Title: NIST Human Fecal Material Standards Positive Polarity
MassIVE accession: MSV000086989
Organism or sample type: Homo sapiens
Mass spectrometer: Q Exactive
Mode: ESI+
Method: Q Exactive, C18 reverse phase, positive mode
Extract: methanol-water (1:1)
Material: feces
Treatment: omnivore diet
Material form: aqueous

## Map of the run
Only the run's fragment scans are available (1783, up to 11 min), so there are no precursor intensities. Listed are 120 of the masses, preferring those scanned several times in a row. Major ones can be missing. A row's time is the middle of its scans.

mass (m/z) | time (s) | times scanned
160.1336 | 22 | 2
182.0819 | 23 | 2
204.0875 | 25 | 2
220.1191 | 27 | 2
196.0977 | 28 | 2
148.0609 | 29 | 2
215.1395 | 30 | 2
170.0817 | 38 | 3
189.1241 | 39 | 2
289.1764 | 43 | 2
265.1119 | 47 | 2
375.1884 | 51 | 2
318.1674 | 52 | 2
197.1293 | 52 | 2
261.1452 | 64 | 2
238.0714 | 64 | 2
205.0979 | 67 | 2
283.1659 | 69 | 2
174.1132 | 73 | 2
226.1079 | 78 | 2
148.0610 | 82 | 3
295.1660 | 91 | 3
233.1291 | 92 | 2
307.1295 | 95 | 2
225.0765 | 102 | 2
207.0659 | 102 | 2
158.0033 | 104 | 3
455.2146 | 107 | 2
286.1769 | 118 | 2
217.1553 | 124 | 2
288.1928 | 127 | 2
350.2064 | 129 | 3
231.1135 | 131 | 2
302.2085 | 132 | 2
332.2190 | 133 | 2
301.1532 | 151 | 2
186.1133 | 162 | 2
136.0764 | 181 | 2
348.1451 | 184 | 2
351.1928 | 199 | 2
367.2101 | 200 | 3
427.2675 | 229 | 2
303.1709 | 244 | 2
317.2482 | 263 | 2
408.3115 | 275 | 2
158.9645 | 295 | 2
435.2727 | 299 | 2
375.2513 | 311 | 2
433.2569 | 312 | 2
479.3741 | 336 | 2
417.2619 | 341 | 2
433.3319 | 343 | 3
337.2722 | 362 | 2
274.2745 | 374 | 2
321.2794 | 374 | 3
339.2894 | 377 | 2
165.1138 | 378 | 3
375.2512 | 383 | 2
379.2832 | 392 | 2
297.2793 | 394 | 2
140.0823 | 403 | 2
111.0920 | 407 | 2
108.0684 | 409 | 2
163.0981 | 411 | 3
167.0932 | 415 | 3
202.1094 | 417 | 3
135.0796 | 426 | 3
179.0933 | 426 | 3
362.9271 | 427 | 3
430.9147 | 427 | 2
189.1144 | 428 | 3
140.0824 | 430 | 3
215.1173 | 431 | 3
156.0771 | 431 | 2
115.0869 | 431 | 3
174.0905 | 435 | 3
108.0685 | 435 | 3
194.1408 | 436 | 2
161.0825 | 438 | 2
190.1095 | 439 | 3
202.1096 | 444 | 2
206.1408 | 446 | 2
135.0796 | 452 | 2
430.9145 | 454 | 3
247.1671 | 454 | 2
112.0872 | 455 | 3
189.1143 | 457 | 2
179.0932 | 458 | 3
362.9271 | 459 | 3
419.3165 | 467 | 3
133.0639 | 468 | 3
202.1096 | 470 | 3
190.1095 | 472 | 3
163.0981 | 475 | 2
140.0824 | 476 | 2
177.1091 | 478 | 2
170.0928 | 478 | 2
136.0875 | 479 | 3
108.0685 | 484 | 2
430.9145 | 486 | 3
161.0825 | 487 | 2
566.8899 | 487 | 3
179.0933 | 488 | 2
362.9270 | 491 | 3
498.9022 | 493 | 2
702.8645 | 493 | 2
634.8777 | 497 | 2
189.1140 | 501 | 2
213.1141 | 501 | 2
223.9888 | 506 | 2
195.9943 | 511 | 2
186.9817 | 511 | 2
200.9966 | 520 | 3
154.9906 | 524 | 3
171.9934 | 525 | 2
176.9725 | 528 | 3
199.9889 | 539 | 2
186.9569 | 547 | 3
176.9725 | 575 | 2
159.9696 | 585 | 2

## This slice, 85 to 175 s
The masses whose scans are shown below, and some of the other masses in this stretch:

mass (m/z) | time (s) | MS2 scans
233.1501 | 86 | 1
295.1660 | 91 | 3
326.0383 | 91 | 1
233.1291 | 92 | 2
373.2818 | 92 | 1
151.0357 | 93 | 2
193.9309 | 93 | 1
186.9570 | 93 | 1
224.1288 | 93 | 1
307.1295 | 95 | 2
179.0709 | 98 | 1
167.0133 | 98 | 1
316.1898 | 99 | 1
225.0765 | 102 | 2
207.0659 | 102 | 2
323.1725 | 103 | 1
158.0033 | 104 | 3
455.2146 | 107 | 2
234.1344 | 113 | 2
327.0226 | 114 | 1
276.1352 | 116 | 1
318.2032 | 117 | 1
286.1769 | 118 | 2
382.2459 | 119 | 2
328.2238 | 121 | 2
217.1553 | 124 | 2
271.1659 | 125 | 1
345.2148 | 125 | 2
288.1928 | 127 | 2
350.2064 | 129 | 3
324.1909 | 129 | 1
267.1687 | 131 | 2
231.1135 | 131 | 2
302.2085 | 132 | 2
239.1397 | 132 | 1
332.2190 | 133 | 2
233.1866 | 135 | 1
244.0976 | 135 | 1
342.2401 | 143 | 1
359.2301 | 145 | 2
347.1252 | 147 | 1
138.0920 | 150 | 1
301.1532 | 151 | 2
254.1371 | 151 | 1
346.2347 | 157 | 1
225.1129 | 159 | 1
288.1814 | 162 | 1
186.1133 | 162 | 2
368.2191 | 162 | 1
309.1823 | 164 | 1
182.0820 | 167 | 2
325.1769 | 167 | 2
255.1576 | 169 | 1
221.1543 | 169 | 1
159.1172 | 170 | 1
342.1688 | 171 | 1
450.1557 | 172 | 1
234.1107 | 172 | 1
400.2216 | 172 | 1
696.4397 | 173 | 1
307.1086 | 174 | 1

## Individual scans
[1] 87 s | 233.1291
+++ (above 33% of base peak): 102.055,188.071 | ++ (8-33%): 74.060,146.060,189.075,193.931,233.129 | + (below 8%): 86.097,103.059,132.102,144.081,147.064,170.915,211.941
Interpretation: Likely 2-(dimethylamino)-3-(1H-indol-3-yl)propanoic acid, CN(C)C(Cc1c[nH]c2ccccc12)C(=O)O (C13H16N2O2, [M+H]+). Class: Indoles and derivatives.
Structure candidates for C13H16N2O2 [M+H]+, most likely first: 2-(dimethylamino)-3-(1H-indol-3-yl)propanoic acid, CN(C)C(Cc1c[nH]c2ccccc12)C(=O)O 0.71; none of these 0.29
Assigned peaks: 74.060 C3H8NO+; 86.097 C5H12N+; 102.055 C4H8NO2+; 144.081 C10H10N+; 146.060 C9H8NO+; 188.071 C11H10NO2+; 233.129 C13H17N2O2+ (precursor)

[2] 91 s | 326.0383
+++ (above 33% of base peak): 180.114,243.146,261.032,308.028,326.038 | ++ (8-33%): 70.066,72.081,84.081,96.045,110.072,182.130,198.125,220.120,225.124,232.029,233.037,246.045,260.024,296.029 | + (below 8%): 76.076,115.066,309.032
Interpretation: Best ion formula, uncertain: C11H12N5O3S2+.
Structure candidates for C11H11N5O3S2 [M+H]+, most likely first: Urothion, CSc1c(C(O)CO)sc2nc3nc(N)[nH]c(=O)c3nc12 0.40; none of these 0.60
Assigned peaks: 70.066 C4H8N+; 96.045 C5H6NO+; 110.072 C5H8N3+; 232.029 C9H6N5OS+; 233.037 C9H7N5OS+•; 246.045 C10H8N5OS+; 260.024 C10H6N5O2S+; 261.032 C10H7N5O2S+•; 296.029 C10H10N5O2S2+; 308.028 C11H10N5O2S2+; 326.038 C11H12N5O3S2+ (precursor)

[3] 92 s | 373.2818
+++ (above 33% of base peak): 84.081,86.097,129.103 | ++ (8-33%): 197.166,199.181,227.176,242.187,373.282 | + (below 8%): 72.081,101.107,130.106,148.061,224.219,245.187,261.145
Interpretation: C18H37N4O4+; most likely C18H36N4O4 as [M+H]+. No structure assigned. Class: Polypeptides.
Structure candidates for C18H36N4O4 [M+H]+, most likely first: Lys-Leu-Leu, CC(C)CC(NC(=O)C(CC(C)C)NC(=O)C(N)CCCCN)C(=O)O 0.08; Lys-Leu-Ile, CCC(C)C(NC(=O)C(CC(C)C)NC(=O)C(N)CCCCN)C(=O)O 0.04; Lys-Ile-Leu, CCC(C)C(NC(=O)C(N)CCCCN)C(=O)NC(CC(C)C)C(=O)O 0.04; Lys-Ile-Ile, CCC(C)C(NC(=O)C(NC(=O)C(N)CCCCN)C(C)CC)C(=O)O 0.04; none of these 0.80
Assigned peaks: 72.081 C4H10N+; 84.081 C5H10N+; 86.097 C5H12N+; 101.107 C5H13N2+; 129.103 C6H13N2O+; 148.061 C5H10NO4+; 197.166 C11H21N2O+; 199.181 C11H23N2O+; 227.176 C12H23N2O2+; 242.187 C12H24N3O2+; 245.187 C12H25N2O3+; 373.282 C18H37N4O4+ (precursor)

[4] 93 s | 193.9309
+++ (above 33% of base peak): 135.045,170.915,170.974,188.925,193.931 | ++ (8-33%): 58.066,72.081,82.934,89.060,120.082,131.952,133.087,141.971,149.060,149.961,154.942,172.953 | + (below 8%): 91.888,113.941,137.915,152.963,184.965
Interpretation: Reads as inorganic or metal-containing ion.

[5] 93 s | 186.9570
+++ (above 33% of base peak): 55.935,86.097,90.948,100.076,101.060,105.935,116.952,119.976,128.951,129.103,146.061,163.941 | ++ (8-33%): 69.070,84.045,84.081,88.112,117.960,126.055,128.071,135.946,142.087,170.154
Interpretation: Reads as inorganic or metal-containing ion. This scan alone may not settle the call.

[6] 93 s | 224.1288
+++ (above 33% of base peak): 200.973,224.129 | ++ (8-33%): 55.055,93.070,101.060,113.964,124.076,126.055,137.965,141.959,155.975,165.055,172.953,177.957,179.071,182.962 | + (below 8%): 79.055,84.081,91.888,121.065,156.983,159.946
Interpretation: The ion is C12H18NO3+. This scan alone may not settle the call.

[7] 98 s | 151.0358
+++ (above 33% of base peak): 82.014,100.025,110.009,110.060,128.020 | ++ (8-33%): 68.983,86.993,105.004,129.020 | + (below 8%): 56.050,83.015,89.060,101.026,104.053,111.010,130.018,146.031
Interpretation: Reads as magnesium adduct ion (MgC5H7N2O2+). This scan alone may not settle the call.

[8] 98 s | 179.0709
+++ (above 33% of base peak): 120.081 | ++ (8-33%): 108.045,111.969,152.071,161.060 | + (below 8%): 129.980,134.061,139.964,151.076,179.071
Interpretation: Mass differences fit H2O to 161.060. Small ions: 108.045 C6H6NO+.

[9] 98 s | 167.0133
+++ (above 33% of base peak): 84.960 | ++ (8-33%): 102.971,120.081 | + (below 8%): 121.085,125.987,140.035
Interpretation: Reads as calcium adduct ion (CaC5H7N2O2+).

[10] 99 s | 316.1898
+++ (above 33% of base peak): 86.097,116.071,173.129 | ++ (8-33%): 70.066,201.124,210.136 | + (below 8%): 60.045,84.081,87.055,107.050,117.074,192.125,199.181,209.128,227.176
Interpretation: Small ions: 116.071 C5H10NO2+, 107.050 C7H7O+, 87.055 C3H7N2O+, 86.097 C5H12N+, 84.081 C5H10N+, 70.066 C4H8N+. Commonly read as 86.097 (leucine or isoleucine immonium), 70.066 (proline immonium), though other structures fit.

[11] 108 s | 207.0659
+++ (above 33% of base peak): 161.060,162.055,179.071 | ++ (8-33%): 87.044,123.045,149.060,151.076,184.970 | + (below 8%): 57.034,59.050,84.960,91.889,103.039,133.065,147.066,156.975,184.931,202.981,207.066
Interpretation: The ion is C11H11O4+. This scan alone may not settle the call.
Assigned peaks: 57.034 C3H5O+; 59.050 C3H7O+; 87.044 C4H7O2+; 103.039 C4H7O3+; 123.045 C7H7O2+; 133.065 C9H9O+; 149.060 C9H9O2+; 151.076 C9H11O2+; 161.060 C10H9O2+; 179.071 C10H11O3+; 207.066 C11H11O4+ (precursor)

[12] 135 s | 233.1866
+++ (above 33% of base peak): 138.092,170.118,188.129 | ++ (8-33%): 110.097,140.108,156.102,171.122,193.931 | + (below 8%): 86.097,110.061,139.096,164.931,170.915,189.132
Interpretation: C11H25N2O3+; most likely C11H21NO3 as [M+NH4]+. No structure assigned.
Assigned peaks: 86.097 C5H12N+; 110.061 C6H8NO+; 110.097 C7H12N+; 138.092 C8H12NO+; 140.108 C8H14NO+; 156.102 C8H14NO2+; 170.118 C9H16NO2+; 188.129 C9H18NO3+

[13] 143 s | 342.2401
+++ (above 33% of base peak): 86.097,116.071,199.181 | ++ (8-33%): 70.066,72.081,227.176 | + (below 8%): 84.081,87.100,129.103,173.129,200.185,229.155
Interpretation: [M+H]+ of C17H31N3O4; a weak lead is Ile-Ile-Pro, CCC(C)C(N)C(=O)NC(C(=O)N1CCCC1C(=O)O)C(C)CC or something close to it. Class: Carboxylic acids and derivatives.
Structure candidates for C17H31N3O4 [M+H]+, most likely first: Ile-Ile-Pro, CCC(C)C(N)C(=O)NC(C(=O)N1CCCC1C(=O)O)C(C)CC 0.25; Ile-Leu-Pro, CCC(C)C(N)C(=O)NC(CC(C)C)C(=O)N1CCCC1C(=O)O 0.08; Leu-Ile-Pro, CCC(C)C(NC(=O)C(N)CC(C)C)C(=O)N1CCCC1C(=O)O 0.05; Leu-Leu-Pro, CC(C)CC(N)C(=O)NC(CC(C)C)C(=O)N1CCCC1C(=O)O 0.05; none of these 0.57
Assigned peaks: 70.066 C4H8N+; 72.081 C4H10N+; 84.081 C5H10N+; 86.097 C5H12N+; 116.071 C5H10NO2+; 129.103 C6H13N2O+; 173.129 C8H17N2O2+; 199.181 C11H23N2O+; 227.176 C12H23N2O2+; 229.155 C11H21N2O3+

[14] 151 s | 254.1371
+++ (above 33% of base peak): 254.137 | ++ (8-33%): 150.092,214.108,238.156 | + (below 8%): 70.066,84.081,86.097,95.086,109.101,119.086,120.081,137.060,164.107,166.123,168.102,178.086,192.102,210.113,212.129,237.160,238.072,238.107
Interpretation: C11H21NNaO4+; most likely C11H21NO4 as [M+Na]+. No structure assigned. This ion alone may not settle the call.
Assigned peaks: 70.066 C4H8N+; 84.081 C5H10N+; 86.097 C5H12N+; 95.086 C7H11+; 109.101 C8H13+; 119.086 C9H11+; 120.081 C8H10N+; 137.060 C8H9O2+; 150.092 C9H12NO+; 164.107 C10H14NO+; 166.123 C10H16NO+; 168.102 C9H14NO2+; 212.129 C11H18NO3+; 254.137 C11H21NNaO4+ (precursor)

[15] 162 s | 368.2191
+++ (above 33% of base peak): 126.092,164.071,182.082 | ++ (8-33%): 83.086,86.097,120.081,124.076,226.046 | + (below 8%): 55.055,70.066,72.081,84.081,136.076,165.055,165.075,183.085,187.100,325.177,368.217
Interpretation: Best ion formula, uncertain: C18H30N3O5+. This ion alone may not settle the call.
Assigned peaks: 55.055 C4H7+; 70.066 C4H8N+; 72.081 C4H10N+; 83.086 C6H11+; 84.081 C5H10N+; 86.097 C5H12N+; 120.081 C8H10N+; 124.076 C7H10NO+; 126.092 C7H12NO+; 136.076 C8H10NO+; 164.071 C9H10NO2+; 165.055 C9H9O3+; 182.082 C9H12NO3+; 226.046 C8H8N3O5+; 325.177 C16H25N2O5+; 368.217 C18H30N3O5+ (precursor)

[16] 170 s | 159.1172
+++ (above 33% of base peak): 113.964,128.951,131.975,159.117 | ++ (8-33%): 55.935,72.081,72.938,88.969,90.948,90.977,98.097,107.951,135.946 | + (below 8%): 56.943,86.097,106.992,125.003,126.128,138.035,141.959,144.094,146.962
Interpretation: The ion is C12H15+. May be an in-source fragment. Some main peaks are unassigned, so the spectrum may be mixed.

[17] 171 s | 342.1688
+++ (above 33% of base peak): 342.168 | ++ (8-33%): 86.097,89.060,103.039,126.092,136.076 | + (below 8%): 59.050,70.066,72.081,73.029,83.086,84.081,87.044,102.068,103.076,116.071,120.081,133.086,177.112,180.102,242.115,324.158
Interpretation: Mass differences fit H2O to 324.158. Tentative formulas, best first: C13H29NO7P+ 0.81. The first would be C13H28NO7P as [M+H]+. If C13H29NO7P+: assigned product ions: 324.158 C13H27NO6P+, 242.115 C8H21NO5P+, 180.102 C10H14NO2+, 177.112 C8H17O4+, 136.076 C8H10NO+, 133.086 C6H13O3+, 126.092 C7H12NO+, 120.081 C8H10N+, 116.071 C5H10NO2+, 103.076 C5H11O2+, 103.039 C4H7O3+, 89.060 C4H9O2+, 87.044 C4H7O2+, 86.097 C5H12N+, 84.081 C5H10N+, 83.086 C6H11+, 73.029 C3H5O2+, 72.081 C4H10N+, 70.066 C4H8N+, 59.050 C3H7O+.

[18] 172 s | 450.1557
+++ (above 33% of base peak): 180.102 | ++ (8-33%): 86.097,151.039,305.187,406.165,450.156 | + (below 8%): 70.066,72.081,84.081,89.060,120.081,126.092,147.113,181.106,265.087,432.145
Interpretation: C25H24NO7+; most likely C25H23NO7 as [M+H]+. No structure assigned.
Assigned peaks: 70.066 C4H8N+; 72.081 C4H10N+; 84.081 C5H10N+; 86.097 C5H12N+; 120.081 C8H10N+; 126.092 C7H12NO+; 151.039 C8H7O3+; 180.102 C10H14NO2+; 265.087 C17H13O3+; 406.165 C24H24NO5+; 432.145 C25H22NO6+; 450.156 C25H24NO7+ (precursor)

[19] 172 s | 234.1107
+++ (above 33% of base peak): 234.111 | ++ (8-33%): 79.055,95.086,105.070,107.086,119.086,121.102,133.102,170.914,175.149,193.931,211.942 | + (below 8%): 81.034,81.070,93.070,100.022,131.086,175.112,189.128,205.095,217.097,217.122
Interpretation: C11H17NNaO3+; most likely C11H17NO3 as [M+Na]+. No structure assigned. This ion alone may not settle the call.
Assigned peaks: 79.055 C6H7+; 81.034 C5H5O+; 81.070 C6H9+; 93.070 C7H9+; 95.086 C7H11+; 105.070 C8H9+; 107.086 C8H11+; 119.086 C9H11+; 121.102 C9H13+; 131.086 C10H11+; 133.102 C10H13+; 234.111 C11H17NNaO3+ (precursor)

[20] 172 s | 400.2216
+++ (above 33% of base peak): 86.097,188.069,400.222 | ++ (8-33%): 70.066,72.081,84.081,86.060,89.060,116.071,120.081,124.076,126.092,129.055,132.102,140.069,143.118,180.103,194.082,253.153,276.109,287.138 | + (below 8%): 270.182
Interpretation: C20H31N3NaO4+; most likely C20H31N3O4 as [M+Na]+. No structure assigned. This ion alone may not settle the call.
Assigned peaks: 70.066 C4H8N+; 72.081 C4H10N+; 84.081 C5H10N+; 86.060 C4H8NO+; 86.097 C5H12N+; 116.071 C5H10NO2+; 120.081 C8H10N+; 124.076 C7H10NO+; 126.092 C7H12NO+; 129.055 C6H9O3+; 132.102 C6H14NO2+; 140.069 C5H11NNaO2+; 143.118 C7H15N2O+; 180.103 C10H14NO2+; 188.069 C9H11NNaO2+; 194.082 C10H12NO3+; 253.153 C11H22N2NaO3+; 270.182 C13H24N3O3+; 287.138 C14H20N2NaO3+; 400.222 C20H31N3NaO4+ (precursor)

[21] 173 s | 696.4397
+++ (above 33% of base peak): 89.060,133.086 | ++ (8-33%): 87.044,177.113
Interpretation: Likely HO-PEG15-OH, OCCOCCOCCOCCOCCOCCOCCOCCOCCOCCOCCOCCOCCOCCOCCO (C30H62O16, [M+NH4]+). Class: Organooxygen compounds.
Structure candidates for C30H62O16 [M+NH4]+, most likely first: HO-PEG15-OH, OCCOCCOCCOCCOCCOCCOCCOCCOCCOCCOCCOCCOCCOCCOCCO 0.89; none of these 0.11
Assigned peaks: 87.044 C4H7O2+; 89.060 C4H9O2+; 133.086 C6H13O3+; 177.113 C8H17O4+

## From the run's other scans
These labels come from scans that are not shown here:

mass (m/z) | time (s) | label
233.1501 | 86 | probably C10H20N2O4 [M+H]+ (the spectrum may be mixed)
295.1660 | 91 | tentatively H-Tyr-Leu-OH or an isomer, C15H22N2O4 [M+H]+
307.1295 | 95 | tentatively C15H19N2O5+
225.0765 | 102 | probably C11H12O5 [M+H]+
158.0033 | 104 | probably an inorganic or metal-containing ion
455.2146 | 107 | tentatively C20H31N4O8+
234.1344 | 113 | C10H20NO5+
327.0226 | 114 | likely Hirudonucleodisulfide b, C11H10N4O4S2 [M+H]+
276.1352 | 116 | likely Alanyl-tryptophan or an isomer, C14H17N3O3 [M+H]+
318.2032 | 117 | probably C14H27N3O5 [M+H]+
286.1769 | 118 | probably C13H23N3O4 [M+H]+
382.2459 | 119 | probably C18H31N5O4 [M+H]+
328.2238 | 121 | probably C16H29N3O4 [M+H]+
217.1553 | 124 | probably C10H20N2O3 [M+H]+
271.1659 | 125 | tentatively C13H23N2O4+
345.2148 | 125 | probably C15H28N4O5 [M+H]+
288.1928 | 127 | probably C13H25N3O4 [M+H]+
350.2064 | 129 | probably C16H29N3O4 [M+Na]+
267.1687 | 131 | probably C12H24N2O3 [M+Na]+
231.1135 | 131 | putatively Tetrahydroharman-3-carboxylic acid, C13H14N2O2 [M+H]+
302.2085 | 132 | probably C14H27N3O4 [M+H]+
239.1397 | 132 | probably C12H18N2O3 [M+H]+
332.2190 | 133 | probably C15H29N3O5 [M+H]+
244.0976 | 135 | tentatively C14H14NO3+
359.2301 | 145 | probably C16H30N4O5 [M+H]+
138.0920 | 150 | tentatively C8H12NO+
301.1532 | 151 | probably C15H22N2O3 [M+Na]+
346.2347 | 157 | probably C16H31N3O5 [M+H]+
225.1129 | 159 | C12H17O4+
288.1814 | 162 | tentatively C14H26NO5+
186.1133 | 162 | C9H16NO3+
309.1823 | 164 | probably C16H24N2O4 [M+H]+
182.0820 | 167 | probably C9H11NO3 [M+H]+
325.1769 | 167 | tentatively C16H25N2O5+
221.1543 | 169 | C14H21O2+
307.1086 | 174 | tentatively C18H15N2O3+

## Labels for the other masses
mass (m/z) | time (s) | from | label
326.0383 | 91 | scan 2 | tentatively C11H12N5O3S2+
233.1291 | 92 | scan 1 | likely 2-(dimethylamino)-3-(1H-indol-3-yl)propanoic acid, C13H16N2O2 [M+H]+
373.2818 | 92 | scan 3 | probably C18H36N4O4 [M+H]+
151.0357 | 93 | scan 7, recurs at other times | probably a magnesium adduct ion (perhaps background, or a peak's tail)
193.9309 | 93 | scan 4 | probably an inorganic or metal-containing ion
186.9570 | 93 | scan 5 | probably an inorganic or metal-containing ion
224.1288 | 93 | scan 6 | probably C12H18NO3+
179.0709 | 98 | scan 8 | not assigned
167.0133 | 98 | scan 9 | probably a calcium adduct ion
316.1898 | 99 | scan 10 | not assigned
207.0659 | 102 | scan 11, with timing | probably [M+H-H2O]+ of the molecule that gives 225.0765 (C11H12O5)
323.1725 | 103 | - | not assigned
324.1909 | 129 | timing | probably [M+Na]+ of the molecule that gives 302.2085 (C14H27N3O4)
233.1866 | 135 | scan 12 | probably C11H21NO3 [M+NH4]+
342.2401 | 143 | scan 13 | tentatively Ile-Ile-Pro or an isomer, C17H31N3O4 [M+H]+
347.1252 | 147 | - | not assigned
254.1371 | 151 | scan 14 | probably C11H21NO4 [M+Na]+
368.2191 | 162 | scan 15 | tentatively C18H30N3O5+
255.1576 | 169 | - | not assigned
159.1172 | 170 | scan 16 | probably C12H15+ (the spectrum may be mixed)
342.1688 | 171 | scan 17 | not assigned
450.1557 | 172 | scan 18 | probably C25H23NO7 [M+H]+
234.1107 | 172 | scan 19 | probably C11H17NO3 [M+Na]+
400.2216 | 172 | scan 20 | probably C20H31N3O4 [M+Na]+
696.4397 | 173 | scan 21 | likely HO-PEG15-OH, C30H62O16 [M+NH4]+, usually a lab contaminant

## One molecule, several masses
- At 102 s, 2 masses probably come from one molecule, C11H12O5: 225.0765 [M+H]+ and 207.0659 [M+H-H2O]+.
- At 132 s, 2 masses probably come from one molecule, C14H27N3O4: 302.2085 [M+H]+ and 324.1909 [M+Na]+.